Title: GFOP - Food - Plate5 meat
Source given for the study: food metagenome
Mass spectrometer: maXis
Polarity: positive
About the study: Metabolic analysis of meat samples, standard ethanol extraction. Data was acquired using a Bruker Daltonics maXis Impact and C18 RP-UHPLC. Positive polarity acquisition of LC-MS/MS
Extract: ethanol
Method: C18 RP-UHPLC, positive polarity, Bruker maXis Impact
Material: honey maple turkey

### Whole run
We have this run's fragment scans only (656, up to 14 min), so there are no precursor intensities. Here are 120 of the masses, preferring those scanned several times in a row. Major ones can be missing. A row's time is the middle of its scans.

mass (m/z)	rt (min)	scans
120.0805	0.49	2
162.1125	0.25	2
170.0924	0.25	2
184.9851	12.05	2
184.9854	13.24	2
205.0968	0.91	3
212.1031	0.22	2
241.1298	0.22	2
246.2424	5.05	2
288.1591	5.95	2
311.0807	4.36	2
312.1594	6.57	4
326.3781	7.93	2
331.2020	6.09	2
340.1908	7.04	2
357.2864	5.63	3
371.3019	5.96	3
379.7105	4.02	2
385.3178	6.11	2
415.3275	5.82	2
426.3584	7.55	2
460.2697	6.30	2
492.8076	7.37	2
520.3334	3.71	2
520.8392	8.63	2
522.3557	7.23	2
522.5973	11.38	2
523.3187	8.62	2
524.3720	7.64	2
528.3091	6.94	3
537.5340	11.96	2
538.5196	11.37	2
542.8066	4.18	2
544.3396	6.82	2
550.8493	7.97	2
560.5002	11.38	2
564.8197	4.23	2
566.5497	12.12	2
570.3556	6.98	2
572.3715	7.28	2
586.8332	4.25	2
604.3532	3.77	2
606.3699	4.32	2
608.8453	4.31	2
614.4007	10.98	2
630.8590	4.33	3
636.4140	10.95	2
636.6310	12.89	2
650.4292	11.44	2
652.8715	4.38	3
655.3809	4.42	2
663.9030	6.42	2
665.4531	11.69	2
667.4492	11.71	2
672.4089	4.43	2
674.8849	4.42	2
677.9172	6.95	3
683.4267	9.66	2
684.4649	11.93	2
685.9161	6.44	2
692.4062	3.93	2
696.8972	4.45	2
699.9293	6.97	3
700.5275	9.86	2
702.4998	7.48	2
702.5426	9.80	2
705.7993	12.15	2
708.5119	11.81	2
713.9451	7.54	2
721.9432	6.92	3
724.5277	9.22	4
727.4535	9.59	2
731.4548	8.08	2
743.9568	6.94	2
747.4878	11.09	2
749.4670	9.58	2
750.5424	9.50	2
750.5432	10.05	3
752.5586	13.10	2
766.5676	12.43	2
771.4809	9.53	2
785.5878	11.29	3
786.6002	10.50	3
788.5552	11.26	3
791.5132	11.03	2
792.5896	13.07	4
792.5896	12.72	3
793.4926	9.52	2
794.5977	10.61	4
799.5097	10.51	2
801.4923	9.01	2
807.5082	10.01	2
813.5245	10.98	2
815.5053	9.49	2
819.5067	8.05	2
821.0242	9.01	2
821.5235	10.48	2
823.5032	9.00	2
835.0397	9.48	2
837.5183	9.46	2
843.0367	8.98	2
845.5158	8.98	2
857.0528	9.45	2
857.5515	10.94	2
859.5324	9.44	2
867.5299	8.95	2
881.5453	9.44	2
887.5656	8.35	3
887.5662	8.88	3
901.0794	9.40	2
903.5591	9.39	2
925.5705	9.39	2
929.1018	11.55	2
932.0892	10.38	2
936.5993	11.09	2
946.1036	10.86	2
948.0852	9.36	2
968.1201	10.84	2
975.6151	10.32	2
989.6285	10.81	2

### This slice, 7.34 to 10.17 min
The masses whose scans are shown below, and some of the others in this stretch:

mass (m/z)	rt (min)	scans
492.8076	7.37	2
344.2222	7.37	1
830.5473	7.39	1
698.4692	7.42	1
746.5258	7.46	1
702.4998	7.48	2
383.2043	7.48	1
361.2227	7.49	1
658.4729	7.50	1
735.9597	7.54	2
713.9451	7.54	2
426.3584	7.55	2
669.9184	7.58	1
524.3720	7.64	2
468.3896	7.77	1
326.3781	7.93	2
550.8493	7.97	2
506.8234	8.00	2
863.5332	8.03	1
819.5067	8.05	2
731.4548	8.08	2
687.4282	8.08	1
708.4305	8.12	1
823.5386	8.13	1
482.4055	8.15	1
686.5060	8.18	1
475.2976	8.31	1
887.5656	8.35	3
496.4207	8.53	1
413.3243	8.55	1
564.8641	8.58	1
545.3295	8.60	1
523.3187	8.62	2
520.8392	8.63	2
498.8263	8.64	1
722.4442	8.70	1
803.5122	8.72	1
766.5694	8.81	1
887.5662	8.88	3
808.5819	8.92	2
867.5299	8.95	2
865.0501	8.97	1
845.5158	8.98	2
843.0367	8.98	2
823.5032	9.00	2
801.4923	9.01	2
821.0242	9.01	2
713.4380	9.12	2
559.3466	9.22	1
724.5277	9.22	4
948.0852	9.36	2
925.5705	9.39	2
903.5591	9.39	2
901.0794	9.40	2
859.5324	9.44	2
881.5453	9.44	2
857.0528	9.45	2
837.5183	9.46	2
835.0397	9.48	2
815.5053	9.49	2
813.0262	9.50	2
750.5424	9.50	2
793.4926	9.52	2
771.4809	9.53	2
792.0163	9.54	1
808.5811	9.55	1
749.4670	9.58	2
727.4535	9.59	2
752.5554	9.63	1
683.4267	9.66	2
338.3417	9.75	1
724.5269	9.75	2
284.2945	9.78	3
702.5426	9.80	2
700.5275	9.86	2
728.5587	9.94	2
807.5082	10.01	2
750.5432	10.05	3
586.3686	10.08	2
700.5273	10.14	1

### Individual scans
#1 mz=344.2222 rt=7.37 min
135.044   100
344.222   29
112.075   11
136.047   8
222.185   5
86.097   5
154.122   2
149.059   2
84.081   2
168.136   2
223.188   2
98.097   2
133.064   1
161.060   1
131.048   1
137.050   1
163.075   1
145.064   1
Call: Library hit: Piperolein B; C21H29NO3; [M+H]+; O=C(CCCCCCC=Cc1ccc2c(c1)OCO2)N1CCCCC1.
Fragment ions: 344.222 precursor; 222.185 C14H24NO+ (*C=CCCCCCCC(=O)N1CCCCC1); 154.122 C9H16NO+ (*CCCC(=O)N1CCCCC1); 145.064 C10H9O+; 135.044 C8H7O2+; 133.064 C9H9O+; 131.048 C9H7O+; 112.075 C6H10NO+ (*C(=O)N1CCCCC1); 98.097 C6H12N+; 86.097 C5H12N+ (*N1CCCCC1); 84.081 C5H10N+ tetrahydropyridinium (piperidine type)

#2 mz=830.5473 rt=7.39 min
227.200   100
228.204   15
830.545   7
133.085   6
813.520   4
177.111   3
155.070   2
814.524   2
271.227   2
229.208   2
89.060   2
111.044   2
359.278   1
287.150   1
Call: Tentative composition C40H80NO16+.
Fragment ions: 830.545 precursor; 813.520 C40H77O16+ loss of NH3; 227.200 C14H27O2+; 133.085 C6H13O3+

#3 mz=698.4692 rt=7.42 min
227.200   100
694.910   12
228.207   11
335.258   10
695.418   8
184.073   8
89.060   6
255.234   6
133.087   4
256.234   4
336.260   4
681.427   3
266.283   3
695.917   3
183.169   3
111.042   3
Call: Ion C34H68NO13+, likely [M+NH4]+ of C34H64O13; structure open.
Ranked candidates for C34H64O13 [M+NH4]+: CCCCCCCCCCCC(=O)OCCOCCOCCOCCOCCOCCOCCOCCOC(=O)CCCCC(=O)O (10%); not listed (90%)
Fragment ions: 335.258 C21H35O3+; 227.200 C14H27O2+; 133.087 C6H13O3+; 89.060 C4H9O2+

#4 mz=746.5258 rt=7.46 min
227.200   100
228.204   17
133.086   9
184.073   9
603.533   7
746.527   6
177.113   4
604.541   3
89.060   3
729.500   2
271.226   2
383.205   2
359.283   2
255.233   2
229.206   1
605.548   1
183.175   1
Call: Likely CCCCCCCCCCCC(=O)OCCOCCOCCOCCOCCOCCOCCOCCOCCOCCOCCOCCO or a close isomer (C36H72O14, [M+NH4]+).
Fragment ions: 746.527 precursor; 227.200 C14H27O2+; 133.086 C6H13O3+

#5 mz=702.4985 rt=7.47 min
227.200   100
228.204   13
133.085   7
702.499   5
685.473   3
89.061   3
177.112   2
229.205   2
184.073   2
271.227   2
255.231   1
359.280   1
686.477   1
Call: Likely CCCCCCCCCCCC(=O)OCCOCCOCCOCCOCCOCCOCCOCCOCCOCCOCCO or a close isomer (C34H68O13, [M+NH4]+). Likely class: Fatty Acyls.
Fragment ions: 702.499 precursor; 227.200 C14H27O2+; 133.085 C6H13O3+

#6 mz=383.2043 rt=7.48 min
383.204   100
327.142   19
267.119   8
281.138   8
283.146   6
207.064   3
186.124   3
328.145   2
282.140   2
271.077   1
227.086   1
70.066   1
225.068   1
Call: [M+Na]+ of C18H32O7, probably Tributyl citrate, CCCCOC(=O)CC(O)(CC(=O)OCCCC)C(=O)OCCCC. Likely class: Carboxylic acids and derivatives.
Ranked candidates for C18H32O7 [M+Na]+: Tributyl citrate, CCCCOC(=O)CC(O)(CC(=O)OCCCC)C(=O)OCCCC (85%); tris(2-methylpropyl) 2-hydroxypropane-1,2,3-tricarboxylate, CC(C)COC(=O)CC(O)(CC(=O)OCC(C)C)C(=O)OCC(C)C (6%); not listed (9%)
Fragment ions: 383.204 precursor; 327.142 C14H24NaO7+ loss of C4H8; 281.138 C15H21O5+; 271.077 C10H16NaO7+; 267.119 C12H20NaO5+

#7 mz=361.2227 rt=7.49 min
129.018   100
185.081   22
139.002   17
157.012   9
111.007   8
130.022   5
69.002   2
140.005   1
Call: Elutes with scan 6, and the two masses fit one molecule, C18H32O7, as [M+Na]+ there and [M+H]+ here. Tributyl citrate, C18H32O7, [M+H]+, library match (level 2). SMILES C(C)CCOC(=O)CC(O)(CC(=O)OCCCC)C(=O)OCCCC.
Fragment ions: 185.081 C9H13O4+; 157.012 C6H5O5+; 129.018 C5H5O4+; 111.007 C5H3O3+

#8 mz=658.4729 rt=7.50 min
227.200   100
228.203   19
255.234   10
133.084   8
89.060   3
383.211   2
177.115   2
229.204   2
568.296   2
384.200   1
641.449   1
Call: Likely CCCCCCCCCCCC(=O)OCCOCCOCCOCCOCCOCCOCCOCCOCCOCCO or a close isomer (C32H64O12, [M+NH4]+). Likely class: Fatty Acyls.
Fragment ions: 227.200 C14H27O2+

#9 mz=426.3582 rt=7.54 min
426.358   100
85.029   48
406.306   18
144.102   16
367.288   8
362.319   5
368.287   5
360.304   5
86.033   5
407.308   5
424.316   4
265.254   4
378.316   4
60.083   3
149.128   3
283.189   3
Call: Tentative composition C25H48NO4+. A better scan would help confirm this.
Fragment ions: 426.358 precursor; 362.319 C24H42O2+•; 360.304 C24H40O2+•; 283.189 C16H27O4+; 144.102 C7H14NO2+; 85.029 C4H5O2+

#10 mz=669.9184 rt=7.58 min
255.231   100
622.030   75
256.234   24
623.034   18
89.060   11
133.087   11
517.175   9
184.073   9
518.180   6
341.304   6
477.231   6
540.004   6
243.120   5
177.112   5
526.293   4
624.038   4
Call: By mass alone: 133.087 C6H13O3+, 89.060 C4H9O2+.

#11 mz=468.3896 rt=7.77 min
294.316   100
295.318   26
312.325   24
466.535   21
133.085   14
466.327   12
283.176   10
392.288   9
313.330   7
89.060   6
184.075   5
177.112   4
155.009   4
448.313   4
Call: Tentative composition C24H54NO7+. Some main peaks are unassigned, so the spectrum may be mixed.

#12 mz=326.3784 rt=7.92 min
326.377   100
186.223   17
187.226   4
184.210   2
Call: Composition C22H48N+; not identified further. A better scan would help confirm this.

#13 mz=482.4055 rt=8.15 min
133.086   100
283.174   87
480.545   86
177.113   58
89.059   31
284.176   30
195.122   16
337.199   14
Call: Ion C25H56NO7+, likely [M+NH4]+ of C25H52O7; structure open.
Ranked candidates for C25H52O7 [M+NH4]+: CCCCCCCCCCCCCOCCOCCOCCOCCOCCOCCO (24%); CCCCCCCCCCCC(C)OCCOCCOCCOCCOCCOCCO (in silico) (8%); not listed (68%)
Fragment ions: 283.174 C12H27O7+; 195.122 C8H19O5+

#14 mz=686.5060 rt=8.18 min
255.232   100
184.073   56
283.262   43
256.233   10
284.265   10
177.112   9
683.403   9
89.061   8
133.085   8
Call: Tentative formulas, best first: C34H72NO12+ 0.08.

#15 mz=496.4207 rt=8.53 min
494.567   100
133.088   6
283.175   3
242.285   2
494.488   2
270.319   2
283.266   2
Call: Ion C26H58NO7+, likely [M+NH4]+ of C26H54O7; structure open. Some main peaks are unassigned, so the spectrum may be mixed.

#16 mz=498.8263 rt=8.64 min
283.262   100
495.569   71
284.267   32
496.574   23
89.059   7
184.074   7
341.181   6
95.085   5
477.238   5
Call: By mass alone: 95.085 C7H11+, 89.059 C4H9O2+.

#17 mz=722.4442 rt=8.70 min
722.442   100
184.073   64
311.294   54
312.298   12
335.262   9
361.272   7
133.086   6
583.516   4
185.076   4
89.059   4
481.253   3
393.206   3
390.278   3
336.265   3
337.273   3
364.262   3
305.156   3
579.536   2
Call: By mass alone: 133.086 C6H13O3+, 89.059 C4H9O2+.

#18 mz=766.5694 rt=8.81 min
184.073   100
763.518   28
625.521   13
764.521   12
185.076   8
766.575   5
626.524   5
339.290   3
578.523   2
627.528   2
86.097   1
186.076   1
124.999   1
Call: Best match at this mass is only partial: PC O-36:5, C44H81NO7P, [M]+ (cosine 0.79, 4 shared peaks).

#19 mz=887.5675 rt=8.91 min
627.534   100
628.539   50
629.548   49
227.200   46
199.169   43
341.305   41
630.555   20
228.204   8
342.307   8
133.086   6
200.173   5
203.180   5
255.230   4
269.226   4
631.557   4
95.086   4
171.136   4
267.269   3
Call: Ion C47H84O13P+, likely [M+H]+ of C47H83O13P; structure open. A better scan would help confirm this.
Fragment ions: 630.555 C41H74O4+•; 629.548 C41H73O4+; 627.534 C41H71O4+; 341.305 C21H41O3+; 269.226 C20H29+; 227.200 C14H27O2+; 203.180 C15H23+; 199.169 C12H23O2+

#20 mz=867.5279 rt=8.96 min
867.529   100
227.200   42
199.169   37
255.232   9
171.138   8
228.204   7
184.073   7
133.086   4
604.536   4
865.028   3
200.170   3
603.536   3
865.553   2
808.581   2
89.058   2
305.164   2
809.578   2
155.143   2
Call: By mass alone: 171.138 C10H19O2+, 133.086 C6H13O3+.

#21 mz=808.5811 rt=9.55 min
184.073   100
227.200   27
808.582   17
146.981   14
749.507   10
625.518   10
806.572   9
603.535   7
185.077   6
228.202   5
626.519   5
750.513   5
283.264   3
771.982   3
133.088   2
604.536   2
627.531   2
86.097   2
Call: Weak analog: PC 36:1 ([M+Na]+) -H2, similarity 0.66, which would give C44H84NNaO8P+. Losses from the precursor: C3H9N to 749.507.

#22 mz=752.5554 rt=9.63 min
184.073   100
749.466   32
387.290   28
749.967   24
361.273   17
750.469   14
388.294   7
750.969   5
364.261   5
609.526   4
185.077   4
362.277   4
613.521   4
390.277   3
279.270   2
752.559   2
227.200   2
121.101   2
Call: Tentative composition C43H79NO7P+.
Fragment ions: 752.559 precursor; 609.526 C41H69O3+; 387.290 C25H39O3+; 361.273 C23H37O3+; 184.073 C5H15NO4P+

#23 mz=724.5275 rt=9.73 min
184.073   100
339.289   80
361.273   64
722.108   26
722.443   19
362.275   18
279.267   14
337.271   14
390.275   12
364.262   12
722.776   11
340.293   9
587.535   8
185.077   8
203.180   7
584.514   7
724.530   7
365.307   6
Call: Tentative composition C39H76NNaO7P+. Another ion of the same compound would help confirm this.
Fragment ions: 724.530 precursor; 587.535 C37H72NaO3+; 339.289 C21H39O3+; 337.271 C19H38NaO3+; 203.180 C15H23+

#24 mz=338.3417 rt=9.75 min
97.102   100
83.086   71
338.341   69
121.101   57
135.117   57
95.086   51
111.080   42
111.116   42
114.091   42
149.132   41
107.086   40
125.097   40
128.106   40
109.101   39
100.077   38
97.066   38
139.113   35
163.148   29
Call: Ion C22H44NO+, likely [M+H]+ of C22H43NO; structure open. Likely class: Fatty Acyls.
Fragment ions: 338.341 precursor; 163.148 C12H19+; 149.132 C11H17+; 135.117 C10H15+; 125.097 C8H13O+; 121.101 C9H13+; 114.091 C6H12NO+; 111.116 C8H15+; 111.080 C7H11O+; 109.101 C8H13+; 107.086 C8H11+; 97.102 C7H13+; 95.086 C7H11+; 83.086 C6H11+

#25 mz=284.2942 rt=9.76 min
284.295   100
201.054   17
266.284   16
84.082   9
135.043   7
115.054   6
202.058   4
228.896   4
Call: Ion C18H38NO+, likely [M+H]+ of C18H37NO; structure open.

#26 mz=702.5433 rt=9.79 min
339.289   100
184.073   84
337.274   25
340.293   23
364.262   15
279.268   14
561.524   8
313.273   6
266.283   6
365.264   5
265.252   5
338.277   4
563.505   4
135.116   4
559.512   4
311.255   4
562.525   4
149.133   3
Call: Composition C39H77NO7P+; not identified further.
Fragment ions: 563.505 C36H67O4+; 561.524 C37H69O3+; 339.289 C21H39O3+; 337.274 C21H37O3+; 313.273 C19H37O3+; 279.268 C19H35O+; 266.283 C18H36N+; 265.252 C18H33O+; 184.073 C5H15NO4P+; 135.116 C10H15+

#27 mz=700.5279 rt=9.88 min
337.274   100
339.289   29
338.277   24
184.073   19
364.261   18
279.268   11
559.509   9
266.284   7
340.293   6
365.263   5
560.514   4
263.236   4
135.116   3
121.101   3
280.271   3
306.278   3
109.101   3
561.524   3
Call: Composition C39H75NO7P+; not identified further. Likely class: Glycerophospholipids.
Fragment ions: 559.509 C37H67O3+; 339.289 C21H39O3+; 337.274 C21H37O3+; 279.268 C19H35O+; 266.284 C18H36N+; 263.236 C18H31O+; 184.073 C5H15NO4P+

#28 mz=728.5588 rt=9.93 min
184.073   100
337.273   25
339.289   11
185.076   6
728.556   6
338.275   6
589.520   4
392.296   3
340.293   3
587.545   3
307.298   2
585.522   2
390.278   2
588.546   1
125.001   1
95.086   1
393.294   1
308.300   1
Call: Composition C41H79NO7P+; not identified further. Likely class: Glycerophospholipids.
Fragment ions: 728.556 precursor; 339.289 C21H39O3+; 337.273 C21H37O3+; 184.073 C5H15NO4P+

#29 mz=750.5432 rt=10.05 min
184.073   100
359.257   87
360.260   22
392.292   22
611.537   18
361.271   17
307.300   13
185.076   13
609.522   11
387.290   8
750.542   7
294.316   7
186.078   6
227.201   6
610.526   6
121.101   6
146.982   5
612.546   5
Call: Composition C43H77NO7P+; not identified further. Likely class: Glycerophospholipids.
Fragment ions: 611.537 C41H71O3+; 387.290 C25H39O3+; 359.257 C23H35O3+; 307.300 C21H39O+; 294.316 C20H40N+; 227.201 C14H27O2+; 184.073 C5H15NO4P+; 121.101 C9H13+

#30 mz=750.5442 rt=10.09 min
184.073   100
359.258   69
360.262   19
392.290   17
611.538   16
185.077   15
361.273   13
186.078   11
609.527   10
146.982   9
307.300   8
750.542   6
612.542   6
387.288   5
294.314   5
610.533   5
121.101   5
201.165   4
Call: Composition C43H77NO7P+; not identified further. Likely class: Glycerophospholipids.
Fragment ions: 750.542 precursor; 611.538 C41H71O3+; 609.527 C41H69O3+; 392.290 C20H43NO4P+; 387.288 C25H39O3+; 361.273 C23H37O3+; 359.258 C23H35O3+; 307.300 C21H39O+; 294.314 C20H40N+; 184.073 C5H15NO4P+; 121.101 C9H13+

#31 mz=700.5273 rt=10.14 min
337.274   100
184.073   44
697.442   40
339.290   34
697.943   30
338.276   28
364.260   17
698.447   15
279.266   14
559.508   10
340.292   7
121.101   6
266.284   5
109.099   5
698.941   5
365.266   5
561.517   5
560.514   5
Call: Composition C39H75NO7P+; not identified further.
Fragment ions: 559.508 C37H67O3+; 364.260 C18H39NO4P+; 339.290 C21H39O3+; 337.274 C21H37O3+; 266.284 C18H36N+; 184.073 C5H15NO4P+; 121.101 C9H13+

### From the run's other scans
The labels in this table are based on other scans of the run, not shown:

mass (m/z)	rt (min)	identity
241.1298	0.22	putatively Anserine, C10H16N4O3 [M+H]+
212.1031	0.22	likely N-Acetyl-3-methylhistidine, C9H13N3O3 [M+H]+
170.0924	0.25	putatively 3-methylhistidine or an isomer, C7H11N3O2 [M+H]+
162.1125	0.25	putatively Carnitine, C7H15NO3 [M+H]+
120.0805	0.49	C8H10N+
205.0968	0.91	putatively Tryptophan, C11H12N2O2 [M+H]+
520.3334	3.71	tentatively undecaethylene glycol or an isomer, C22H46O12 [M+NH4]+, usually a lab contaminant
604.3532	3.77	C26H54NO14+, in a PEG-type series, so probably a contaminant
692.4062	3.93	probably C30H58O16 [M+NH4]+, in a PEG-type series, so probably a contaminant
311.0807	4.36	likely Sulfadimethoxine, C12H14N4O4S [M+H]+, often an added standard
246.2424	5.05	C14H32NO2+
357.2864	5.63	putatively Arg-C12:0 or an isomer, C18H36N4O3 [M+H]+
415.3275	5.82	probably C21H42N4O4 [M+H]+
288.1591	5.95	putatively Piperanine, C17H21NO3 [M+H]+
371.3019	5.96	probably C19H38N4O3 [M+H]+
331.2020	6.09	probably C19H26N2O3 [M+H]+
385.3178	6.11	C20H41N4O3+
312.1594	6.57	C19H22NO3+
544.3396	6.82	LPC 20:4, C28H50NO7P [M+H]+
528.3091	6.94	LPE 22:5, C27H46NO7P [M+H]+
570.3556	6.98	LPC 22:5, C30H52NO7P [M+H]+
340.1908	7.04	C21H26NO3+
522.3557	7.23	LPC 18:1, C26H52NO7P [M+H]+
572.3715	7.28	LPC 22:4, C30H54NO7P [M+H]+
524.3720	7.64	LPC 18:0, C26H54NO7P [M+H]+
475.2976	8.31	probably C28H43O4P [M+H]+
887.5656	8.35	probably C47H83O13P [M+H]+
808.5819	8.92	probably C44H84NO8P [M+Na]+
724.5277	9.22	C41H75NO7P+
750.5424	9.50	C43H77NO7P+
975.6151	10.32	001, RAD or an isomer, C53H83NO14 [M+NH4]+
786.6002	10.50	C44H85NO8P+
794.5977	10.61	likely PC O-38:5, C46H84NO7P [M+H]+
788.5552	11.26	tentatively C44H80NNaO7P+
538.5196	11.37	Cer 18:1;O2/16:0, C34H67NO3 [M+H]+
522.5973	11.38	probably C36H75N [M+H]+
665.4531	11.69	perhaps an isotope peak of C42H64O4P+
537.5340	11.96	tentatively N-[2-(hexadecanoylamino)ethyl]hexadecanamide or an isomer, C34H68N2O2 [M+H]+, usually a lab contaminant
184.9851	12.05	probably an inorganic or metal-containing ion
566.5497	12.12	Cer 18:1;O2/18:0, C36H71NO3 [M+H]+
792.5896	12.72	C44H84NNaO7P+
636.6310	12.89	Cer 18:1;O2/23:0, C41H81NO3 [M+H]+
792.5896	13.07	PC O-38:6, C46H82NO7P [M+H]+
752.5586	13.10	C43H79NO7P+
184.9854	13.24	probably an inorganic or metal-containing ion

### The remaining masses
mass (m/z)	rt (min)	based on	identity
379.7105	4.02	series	likely a PEG-type polymer or detergent, one of a series with steps of C2H4O
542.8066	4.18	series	likely a PEG-type polymer or detergent, one of a series with steps of C2H4O
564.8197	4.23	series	likely a PEG-type polymer or detergent, one of a series with steps of C2H4O
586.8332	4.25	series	likely a PEG-type polymer or detergent, one of a series with steps of C2H4O
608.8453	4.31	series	likely a PEG-type polymer or detergent, one of a series with steps of C2H4O
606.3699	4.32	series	likely a PEG-type polymer or detergent, one of a series with steps of C2H4O
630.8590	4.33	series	likely a PEG-type polymer or detergent, one of a series with steps of C2H4O
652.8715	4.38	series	likely a PEG-type polymer or detergent, one of a series with steps of C2H4O
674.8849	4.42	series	likely a PEG-type polymer or detergent, one of a series with steps of C2H4O
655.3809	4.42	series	likely a PEG-type polymer or detergent, one of a series with steps of C2H4O
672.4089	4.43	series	likely a PEG-type polymer or detergent, one of a series with steps of C2H4O
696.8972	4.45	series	likely a PEG-type polymer or detergent, one of a series with steps of C2H4O
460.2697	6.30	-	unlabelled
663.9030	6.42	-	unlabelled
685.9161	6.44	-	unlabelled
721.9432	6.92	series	likely a PEG-type polymer or detergent, one of a series with steps of C2H4O
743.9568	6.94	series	likely a PEG-type polymer or detergent, one of a series with steps of C2H4O
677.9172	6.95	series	likely a PEG-type polymer or detergent, one of a series with steps of C2H4O
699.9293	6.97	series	likely a PEG-type polymer or detergent, one of a series with steps of C2H4O
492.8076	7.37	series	likely a PEG-type polymer or detergent, one of a series with steps of C2H4O
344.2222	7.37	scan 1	putatively Piperolein B, C21H29NO3 [M+H]+
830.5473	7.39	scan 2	tentatively C40H80NO16+
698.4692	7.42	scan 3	probably C34H64O13 [M+NH4]+
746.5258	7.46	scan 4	likely CCCCCCCCCCCC(=O)OCCOCCOCCOCCOCCOCCOCCOCCOCCOCCOCCOCCO or an isomer, C36H72O14 [M+NH4]+, usually a lab contaminant
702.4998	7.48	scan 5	likely CCCCCCCCCCCC(=O)OCCOCCOCCOCCOCCOCCOCCOCCOCCOCCOCCO or an isomer, C34H68O13 [M+NH4]+, usually a lab contaminant
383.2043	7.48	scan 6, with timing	probably [M+Na]+ of the molecule that gives 361.2227 (putatively Tributyl citrate), usually a lab contaminant
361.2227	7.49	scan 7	putatively Tributyl citrate, C18H32O7 [M+H]+, usually a lab contaminant
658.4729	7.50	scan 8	likely CCCCCCCCCCCC(=O)OCCOCCOCCOCCOCCOCCOCCOCCOCCOCCO or an isomer, C32H64O12 [M+NH4]+, usually a lab contaminant
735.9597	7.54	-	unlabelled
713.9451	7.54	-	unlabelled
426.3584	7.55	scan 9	tentatively C25H48NO4+
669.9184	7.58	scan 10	unlabelled
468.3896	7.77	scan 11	tentatively C24H54NO7+ (the spectrum may be mixed)
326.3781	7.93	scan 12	probably C22H48N+
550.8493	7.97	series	likely a PEG-type polymer or detergent, one of a series with steps of C2H4O
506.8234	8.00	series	likely a PEG-type polymer or detergent, one of a series with steps of C2H4O
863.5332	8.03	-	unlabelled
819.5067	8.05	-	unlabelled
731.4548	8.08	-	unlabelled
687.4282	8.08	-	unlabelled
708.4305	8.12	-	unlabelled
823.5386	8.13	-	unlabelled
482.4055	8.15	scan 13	probably C25H52O7 [M+NH4]+
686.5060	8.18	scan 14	unlabelled
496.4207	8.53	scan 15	probably C26H54O7 [M+NH4]+ (the spectrum may be mixed)
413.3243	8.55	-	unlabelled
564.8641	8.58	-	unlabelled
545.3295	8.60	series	likely a PEG-type polymer or detergent, one of a series with steps of C2H4O
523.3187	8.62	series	likely a PEG-type polymer or detergent, one of a series with steps of C2H4O
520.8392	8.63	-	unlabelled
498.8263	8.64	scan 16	unlabelled
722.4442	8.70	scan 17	unlabelled
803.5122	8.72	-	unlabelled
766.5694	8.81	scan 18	unlabelled
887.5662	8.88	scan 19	probably C47H83O13P [M+H]+
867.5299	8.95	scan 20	unlabelled
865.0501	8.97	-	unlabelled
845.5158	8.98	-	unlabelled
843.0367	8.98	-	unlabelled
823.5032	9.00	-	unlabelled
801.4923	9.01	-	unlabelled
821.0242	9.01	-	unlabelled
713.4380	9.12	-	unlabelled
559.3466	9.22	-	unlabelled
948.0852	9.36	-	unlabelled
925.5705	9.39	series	likely a PEG-type polymer or detergent, one of a series with steps of C2H4O
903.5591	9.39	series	likely a PEG-type polymer or detergent, one of a series with steps of C2H4O
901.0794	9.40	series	likely a PEG-type polymer or detergent, one of a series with steps of C2H4O
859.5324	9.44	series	likely a PEG-type polymer or detergent, one of a series with steps of C2H4O
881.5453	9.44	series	likely a PEG-type polymer or detergent, one of a series with steps of C2H4O
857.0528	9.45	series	likely a PEG-type polymer or detergent, one of a series with steps of C2H4O
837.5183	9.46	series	likely a PEG-type polymer or detergent, one of a series with steps of C2H4O
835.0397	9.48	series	likely a PEG-type polymer or detergent, one of a series with steps of C2H4O
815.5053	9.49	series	likely a PEG-type polymer or detergent, one of a series with steps of C2H4O
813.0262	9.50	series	likely a PEG-type polymer or detergent, one of a series with steps of C2H4O
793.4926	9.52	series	likely a PEG-type polymer or detergent, one of a series with steps of C2H4O
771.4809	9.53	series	likely a PEG-type polymer or detergent, one of a series with steps of C2H4O
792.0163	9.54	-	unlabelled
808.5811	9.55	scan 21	unlabelled
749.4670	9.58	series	likely a PEG-type polymer or detergent, one of a series with steps of C2H4O
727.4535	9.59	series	likely a PEG-type polymer or detergent, one of a series with steps of C2H4O
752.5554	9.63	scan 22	tentatively C43H79NO7P+
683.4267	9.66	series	likely a PEG-type polymer or detergent, one of a series with steps of C2H4O
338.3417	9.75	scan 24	probably C22H43NO [M+H]+
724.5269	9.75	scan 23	tentatively C39H76NNaO7P+
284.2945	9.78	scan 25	probably C18H37NO [M+H]+
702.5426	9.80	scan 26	C39H77NO7P+
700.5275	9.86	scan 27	C39H75NO7P+
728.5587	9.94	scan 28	C41H79NO7P+
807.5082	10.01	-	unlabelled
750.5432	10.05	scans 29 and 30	C43H77NO7P+
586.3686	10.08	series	likely a PEG-type polymer or detergent, one of a series with steps of C2H4O
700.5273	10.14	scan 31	C39H75NO7P+
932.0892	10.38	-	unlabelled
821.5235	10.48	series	likely a PEG-type polymer or detergent, one of a series with steps of C2H4O
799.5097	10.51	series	likely a PEG-type polymer or detergent, one of a series with steps of C2H4O
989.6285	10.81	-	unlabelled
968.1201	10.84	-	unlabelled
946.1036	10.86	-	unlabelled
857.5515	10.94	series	likely a PEG-type polymer or detergent, one of a series with steps of C2H4O
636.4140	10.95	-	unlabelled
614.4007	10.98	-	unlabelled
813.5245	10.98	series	likely a PEG-type polymer or detergent, one of a series with steps of C2H4O
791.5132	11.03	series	likely a PEG-type polymer or detergent, one of a series with steps of C2H4O
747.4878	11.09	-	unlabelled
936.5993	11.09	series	likely a PEG-type polymer or detergent, one of a series with steps of C2H4O
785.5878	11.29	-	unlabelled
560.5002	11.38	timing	probably [M+Na]+ of the molecule that gives 538.5196 (Cer 18:1;O2/16:0)
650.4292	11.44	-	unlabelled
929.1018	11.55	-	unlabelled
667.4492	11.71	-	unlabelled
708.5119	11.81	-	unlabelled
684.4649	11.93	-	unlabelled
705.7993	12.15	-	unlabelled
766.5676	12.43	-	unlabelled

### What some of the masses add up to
- At 7.49 min, 2 masses probably come from one molecule, putatively Tributyl citrate (C18H32O7), usually a lab contaminant: 361.2227 [M+H]+ and 383.2043 [M+Na]+.
- At 11.37 min, 2 masses probably come from one molecule, Cer 18:1;O2/16:0 (C34H67NO3): 538.5196 [M+H]+ and 560.5002 [M+Na]+.